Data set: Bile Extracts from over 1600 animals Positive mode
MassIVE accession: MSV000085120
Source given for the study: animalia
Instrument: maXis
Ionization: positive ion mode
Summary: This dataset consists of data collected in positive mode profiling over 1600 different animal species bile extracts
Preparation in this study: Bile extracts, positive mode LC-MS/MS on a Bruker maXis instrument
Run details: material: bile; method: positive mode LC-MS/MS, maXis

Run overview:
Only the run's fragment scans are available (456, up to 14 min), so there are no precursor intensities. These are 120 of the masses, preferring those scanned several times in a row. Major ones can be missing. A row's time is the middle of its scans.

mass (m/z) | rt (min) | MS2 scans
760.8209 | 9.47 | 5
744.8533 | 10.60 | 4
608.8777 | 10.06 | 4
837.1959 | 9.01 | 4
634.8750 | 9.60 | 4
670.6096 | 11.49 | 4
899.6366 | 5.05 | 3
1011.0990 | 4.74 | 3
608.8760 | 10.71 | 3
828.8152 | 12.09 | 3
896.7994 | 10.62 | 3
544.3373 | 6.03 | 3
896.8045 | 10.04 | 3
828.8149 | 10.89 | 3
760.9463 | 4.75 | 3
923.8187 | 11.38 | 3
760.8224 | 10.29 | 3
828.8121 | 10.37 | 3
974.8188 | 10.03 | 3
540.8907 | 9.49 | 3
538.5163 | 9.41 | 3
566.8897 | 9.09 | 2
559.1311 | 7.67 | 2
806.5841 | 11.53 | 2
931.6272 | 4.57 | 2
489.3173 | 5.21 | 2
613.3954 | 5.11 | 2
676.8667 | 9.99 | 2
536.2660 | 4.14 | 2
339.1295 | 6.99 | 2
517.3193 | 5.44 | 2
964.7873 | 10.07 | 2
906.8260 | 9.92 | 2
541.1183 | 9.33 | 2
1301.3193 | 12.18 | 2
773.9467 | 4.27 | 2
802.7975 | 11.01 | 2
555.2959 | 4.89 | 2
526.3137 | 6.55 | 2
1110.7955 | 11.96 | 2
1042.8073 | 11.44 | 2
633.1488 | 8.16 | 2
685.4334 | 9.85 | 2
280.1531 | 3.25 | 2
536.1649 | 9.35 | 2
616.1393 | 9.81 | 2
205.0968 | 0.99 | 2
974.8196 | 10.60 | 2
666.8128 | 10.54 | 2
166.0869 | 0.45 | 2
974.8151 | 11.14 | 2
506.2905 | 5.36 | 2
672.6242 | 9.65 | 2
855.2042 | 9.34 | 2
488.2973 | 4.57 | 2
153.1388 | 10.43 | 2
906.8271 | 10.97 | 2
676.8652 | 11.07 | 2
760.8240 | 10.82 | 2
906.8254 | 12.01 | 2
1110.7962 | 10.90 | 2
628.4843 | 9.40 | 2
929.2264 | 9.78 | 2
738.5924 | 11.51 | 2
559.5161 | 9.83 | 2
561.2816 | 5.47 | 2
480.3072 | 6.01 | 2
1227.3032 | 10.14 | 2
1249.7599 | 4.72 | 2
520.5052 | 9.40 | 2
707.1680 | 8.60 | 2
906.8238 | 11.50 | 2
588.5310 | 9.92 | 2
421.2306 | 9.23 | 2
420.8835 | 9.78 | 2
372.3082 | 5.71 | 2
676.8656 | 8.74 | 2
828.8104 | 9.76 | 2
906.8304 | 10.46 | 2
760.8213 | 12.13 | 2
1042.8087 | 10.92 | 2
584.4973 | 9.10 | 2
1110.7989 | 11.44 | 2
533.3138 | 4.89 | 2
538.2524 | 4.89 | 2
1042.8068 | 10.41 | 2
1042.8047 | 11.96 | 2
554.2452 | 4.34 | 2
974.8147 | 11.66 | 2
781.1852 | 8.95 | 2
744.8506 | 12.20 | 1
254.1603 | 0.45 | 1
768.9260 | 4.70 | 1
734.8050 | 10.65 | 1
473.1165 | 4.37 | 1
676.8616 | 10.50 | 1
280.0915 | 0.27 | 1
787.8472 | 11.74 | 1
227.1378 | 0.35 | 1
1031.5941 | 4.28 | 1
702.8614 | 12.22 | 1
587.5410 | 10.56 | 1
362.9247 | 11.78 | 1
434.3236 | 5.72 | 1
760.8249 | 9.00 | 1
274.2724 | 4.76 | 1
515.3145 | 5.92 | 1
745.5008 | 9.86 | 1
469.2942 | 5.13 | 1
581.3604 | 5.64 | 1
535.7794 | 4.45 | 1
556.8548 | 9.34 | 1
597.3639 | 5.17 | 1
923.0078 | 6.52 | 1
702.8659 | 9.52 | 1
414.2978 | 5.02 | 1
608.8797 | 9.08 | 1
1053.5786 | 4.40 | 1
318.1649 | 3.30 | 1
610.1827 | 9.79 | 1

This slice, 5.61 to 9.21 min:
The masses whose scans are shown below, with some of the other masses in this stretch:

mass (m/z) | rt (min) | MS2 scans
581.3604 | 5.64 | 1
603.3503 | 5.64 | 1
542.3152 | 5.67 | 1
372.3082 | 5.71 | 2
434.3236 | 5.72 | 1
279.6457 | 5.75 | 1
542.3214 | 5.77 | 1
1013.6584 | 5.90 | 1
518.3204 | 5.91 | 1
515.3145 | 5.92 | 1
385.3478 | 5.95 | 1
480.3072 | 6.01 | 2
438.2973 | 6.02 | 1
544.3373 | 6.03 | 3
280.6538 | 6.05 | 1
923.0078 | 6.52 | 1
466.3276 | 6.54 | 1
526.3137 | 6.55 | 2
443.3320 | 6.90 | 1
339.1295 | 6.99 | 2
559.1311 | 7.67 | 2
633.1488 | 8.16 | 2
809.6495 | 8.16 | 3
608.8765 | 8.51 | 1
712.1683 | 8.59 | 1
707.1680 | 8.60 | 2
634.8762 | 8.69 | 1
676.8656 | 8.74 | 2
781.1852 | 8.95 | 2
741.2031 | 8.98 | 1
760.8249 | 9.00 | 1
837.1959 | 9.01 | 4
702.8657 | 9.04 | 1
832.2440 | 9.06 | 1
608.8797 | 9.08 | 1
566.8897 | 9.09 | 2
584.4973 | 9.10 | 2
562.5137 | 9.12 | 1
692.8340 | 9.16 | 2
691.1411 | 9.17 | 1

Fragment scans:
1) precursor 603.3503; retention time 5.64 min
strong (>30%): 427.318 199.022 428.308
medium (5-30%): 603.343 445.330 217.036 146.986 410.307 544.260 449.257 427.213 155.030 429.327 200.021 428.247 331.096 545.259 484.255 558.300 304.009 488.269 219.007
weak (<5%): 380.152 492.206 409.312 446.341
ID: Best ion formula, uncertain: C32H52NaO9+. A better scan would help confirm this.
Peak formulas, by exact mass: 199.022 C6H8NaO6+; 217.036 C8H9O7+; 409.312 C28H41O2+; 427.318 C26H44NaO3+

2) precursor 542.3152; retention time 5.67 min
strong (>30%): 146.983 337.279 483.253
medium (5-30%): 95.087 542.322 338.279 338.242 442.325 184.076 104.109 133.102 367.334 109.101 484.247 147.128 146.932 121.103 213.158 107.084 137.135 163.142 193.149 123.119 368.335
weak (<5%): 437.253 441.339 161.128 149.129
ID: Small ions: 133.102 C10H13+, 109.101 C8H13+.

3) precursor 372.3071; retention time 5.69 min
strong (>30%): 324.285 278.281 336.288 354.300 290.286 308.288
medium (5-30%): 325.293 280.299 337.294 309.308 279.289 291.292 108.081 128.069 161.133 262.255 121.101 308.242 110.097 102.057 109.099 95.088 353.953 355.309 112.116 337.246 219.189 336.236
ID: Losses from the precursor: 2 H2O to 336.288. Small ions: 161.133 C12H17+, 121.101 C9H13+, 110.097 C7H12N+, 108.081 C7H10N+.

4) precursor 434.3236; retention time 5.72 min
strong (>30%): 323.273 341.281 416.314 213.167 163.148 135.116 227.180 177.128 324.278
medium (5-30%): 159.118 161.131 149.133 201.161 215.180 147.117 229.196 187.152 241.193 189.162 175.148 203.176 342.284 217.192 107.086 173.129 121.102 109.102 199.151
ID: Tentatively Glycolithocholic acid, CC(CCC(=O)NCC(=O)O)C1CCC2C3CCC4CC(O)CCC4(C)C3CCC12C (C26H43NO4, [M+H]+).

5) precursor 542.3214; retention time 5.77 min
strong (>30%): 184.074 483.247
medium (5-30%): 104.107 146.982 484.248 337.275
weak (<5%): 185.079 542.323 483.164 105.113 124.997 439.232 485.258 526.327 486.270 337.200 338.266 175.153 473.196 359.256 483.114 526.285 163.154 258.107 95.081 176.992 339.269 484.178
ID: Best ion formula, uncertain: C26H50NNaO7P+. Likely class: Glycerophospholipids.
Peak formulas, by exact mass: 104.107 C5H14NO+; 146.982 C2H5NaO4P+; 337.275 C21H37O3+; 483.247 C23H41NaO7P+; 542.323 C26H50NNaO7P+ precursor

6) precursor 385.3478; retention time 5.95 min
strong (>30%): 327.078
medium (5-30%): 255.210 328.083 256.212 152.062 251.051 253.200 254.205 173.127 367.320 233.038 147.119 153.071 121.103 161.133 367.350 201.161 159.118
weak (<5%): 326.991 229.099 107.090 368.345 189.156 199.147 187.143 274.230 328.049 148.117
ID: Composition C27H45O+; not identified further. A better scan would help confirm this. Some main peaks are unassigned, so the spectrum may be mixed.

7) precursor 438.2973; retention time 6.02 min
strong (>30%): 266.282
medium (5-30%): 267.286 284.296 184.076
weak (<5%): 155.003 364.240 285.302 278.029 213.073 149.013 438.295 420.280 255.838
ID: Composition C21H45NO6P+; not identified further. A better scan would help confirm this.

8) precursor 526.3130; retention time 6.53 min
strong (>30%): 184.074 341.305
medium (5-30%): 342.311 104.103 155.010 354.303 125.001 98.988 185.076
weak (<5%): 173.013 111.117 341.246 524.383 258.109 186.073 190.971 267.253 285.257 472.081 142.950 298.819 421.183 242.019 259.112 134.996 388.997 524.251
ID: A weak lead: LPS 18:0, C24H48NO9P, [M+H]+.
Peak formulas, by exact mass: 111.117 C8H15+; 155.010 C3H8O5P+; 184.074 C5H15NO4P+; 341.305 C21H41O3+

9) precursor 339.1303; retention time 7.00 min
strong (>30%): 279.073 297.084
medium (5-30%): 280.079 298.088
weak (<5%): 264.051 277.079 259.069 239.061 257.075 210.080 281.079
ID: Best ion formula, uncertain: C17H18F3N2O2+.
Peak formulas, by exact mass: 279.073 C14H10F3N2O+; 297.084 C14H12F3N2O2+
Chance of each structure for C17H17F3N2O2 [M+H]+: Cc1c(Nc2ncccc2C(=O)OC(C)C)cccc1C(F)(F)F, p=24%; other, p=76%

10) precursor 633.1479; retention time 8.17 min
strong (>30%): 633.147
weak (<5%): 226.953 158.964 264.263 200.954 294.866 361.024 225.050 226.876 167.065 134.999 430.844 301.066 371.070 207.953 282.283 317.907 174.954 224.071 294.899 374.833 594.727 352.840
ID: Reads as siloxane background ion. A better scan would help confirm this.

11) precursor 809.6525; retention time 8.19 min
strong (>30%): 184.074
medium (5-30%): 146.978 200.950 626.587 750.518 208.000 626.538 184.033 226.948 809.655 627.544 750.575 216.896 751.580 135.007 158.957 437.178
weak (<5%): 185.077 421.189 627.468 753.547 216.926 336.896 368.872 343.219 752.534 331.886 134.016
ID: A weak lead: SM 42:4;O2, C47H89N2O6P, [M+H]+.
Peak formulas, by exact mass: 184.074 C5H15NO4P+; 208.000 C5H7NO6P+; 626.587 C42H76NO2+; 750.575 C44H81NO6P+; 751.580 C43H80N2O6P+; 809.655 C47H90N2O6P+ precursor

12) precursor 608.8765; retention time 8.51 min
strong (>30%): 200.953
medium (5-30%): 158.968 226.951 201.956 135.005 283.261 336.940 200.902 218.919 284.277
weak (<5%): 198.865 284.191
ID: Reads as inorganic or metal-containing ion.

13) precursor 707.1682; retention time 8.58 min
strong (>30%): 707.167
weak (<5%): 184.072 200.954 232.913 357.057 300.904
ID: Reads as siloxane background ion. A better scan would help confirm this.

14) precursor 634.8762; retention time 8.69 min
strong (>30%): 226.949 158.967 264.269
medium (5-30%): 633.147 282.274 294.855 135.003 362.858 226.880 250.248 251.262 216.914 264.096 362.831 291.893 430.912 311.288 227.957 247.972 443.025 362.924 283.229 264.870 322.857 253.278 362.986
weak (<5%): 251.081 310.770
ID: Reads as salt cluster ion. A better scan would help confirm this.

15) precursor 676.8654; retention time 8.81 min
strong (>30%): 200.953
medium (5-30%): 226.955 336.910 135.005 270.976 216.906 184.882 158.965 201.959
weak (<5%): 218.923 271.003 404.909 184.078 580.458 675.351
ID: Reads as inorganic or metal-containing ion.

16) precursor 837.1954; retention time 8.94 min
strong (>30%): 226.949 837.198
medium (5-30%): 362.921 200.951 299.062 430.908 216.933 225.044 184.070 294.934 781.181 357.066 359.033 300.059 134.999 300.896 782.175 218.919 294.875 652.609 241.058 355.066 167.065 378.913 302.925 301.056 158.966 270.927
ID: Reads as siloxane background ion. A better scan would help confirm this.

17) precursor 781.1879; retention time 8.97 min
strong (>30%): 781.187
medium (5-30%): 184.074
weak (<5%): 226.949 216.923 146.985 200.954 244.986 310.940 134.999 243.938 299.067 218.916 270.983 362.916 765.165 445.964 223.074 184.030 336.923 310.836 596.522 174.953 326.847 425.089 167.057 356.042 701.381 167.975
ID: Reads as siloxane background ion. A better scan would help confirm this.

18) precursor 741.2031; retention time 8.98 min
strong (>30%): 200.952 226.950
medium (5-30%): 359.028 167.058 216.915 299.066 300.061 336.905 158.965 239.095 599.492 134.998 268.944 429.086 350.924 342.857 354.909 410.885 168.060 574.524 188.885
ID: Reads as siloxane background ion. A better scan would help confirm this.

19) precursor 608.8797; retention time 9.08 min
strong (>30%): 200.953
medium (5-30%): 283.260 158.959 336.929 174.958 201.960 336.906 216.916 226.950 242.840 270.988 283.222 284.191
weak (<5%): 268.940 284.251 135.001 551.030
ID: Reads as inorganic or metal-containing ion.

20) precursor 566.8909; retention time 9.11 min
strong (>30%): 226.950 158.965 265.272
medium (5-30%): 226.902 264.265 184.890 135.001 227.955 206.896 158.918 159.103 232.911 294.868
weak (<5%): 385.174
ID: Reads as salt cluster ion. A better scan would help confirm this.

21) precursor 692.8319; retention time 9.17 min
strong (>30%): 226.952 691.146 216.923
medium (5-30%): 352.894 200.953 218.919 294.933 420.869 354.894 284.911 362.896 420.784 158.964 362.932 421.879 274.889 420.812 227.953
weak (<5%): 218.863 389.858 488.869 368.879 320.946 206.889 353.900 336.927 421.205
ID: Reads as inorganic or metal-containing ion. A better scan would help confirm this.

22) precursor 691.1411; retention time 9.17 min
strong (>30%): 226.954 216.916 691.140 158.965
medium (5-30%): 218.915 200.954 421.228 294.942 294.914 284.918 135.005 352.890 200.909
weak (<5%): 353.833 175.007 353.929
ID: Reads as inorganic or metal-containing ion. A better scan would help confirm this.

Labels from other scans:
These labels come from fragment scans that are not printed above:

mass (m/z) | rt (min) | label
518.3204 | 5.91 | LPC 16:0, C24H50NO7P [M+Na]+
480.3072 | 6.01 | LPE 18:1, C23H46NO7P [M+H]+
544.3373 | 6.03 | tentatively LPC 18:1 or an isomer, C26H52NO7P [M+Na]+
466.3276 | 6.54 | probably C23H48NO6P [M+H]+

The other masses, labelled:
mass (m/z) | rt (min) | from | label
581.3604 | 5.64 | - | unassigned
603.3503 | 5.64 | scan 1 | tentatively C32H52NaO9+
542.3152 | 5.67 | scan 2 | unassigned
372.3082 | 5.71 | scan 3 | unassigned
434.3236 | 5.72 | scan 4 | tentatively Glycolithocholic acid, C26H43NO4 [M+H]+
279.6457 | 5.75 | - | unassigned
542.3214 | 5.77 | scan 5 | tentatively C26H50NNaO7P+
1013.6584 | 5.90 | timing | probably [2M+Na]+ of the molecule that gives 518.3204 (LPC 16:0)
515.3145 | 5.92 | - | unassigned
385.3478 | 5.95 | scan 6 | probably C27H45O+ (the spectrum may be mixed)
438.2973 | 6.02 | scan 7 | probably C21H45NO6P+
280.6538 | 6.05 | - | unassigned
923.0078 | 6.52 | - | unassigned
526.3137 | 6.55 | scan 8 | tentatively LPS 18:0, C24H48NO9P [M+H]+
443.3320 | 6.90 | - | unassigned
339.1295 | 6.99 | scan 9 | tentatively C17H18F3N2O2+
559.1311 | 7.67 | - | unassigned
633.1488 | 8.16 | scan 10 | probably a siloxane background ion
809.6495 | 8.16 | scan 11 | tentatively SM 42:4;O2, C47H89N2O6P [M+H]+
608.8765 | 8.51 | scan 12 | probably an inorganic or metal-containing ion
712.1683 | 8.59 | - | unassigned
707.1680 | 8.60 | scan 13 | probably a siloxane background ion
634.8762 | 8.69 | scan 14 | probably a salt cluster ion
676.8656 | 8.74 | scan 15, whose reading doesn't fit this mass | unassigned
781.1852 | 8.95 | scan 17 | probably a siloxane background ion
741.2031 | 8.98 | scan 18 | probably a siloxane background ion
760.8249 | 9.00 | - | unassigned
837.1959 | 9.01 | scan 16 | probably a siloxane background ion
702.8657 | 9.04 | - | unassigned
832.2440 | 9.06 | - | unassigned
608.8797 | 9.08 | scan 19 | probably an inorganic or metal-containing ion
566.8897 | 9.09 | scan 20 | probably a salt cluster ion
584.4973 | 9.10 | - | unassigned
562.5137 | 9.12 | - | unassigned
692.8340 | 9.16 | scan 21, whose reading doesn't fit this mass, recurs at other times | unassigned (perhaps background, or a peak's tail)
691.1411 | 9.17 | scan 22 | probably an inorganic or metal-containing ion

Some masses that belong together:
- At 5.91 min, 2 masses probably come from one molecule, LPC 16:0 (C24H50NO7P): 518.3204 [M+Na]+ and 1013.6584 [2M+Na]+.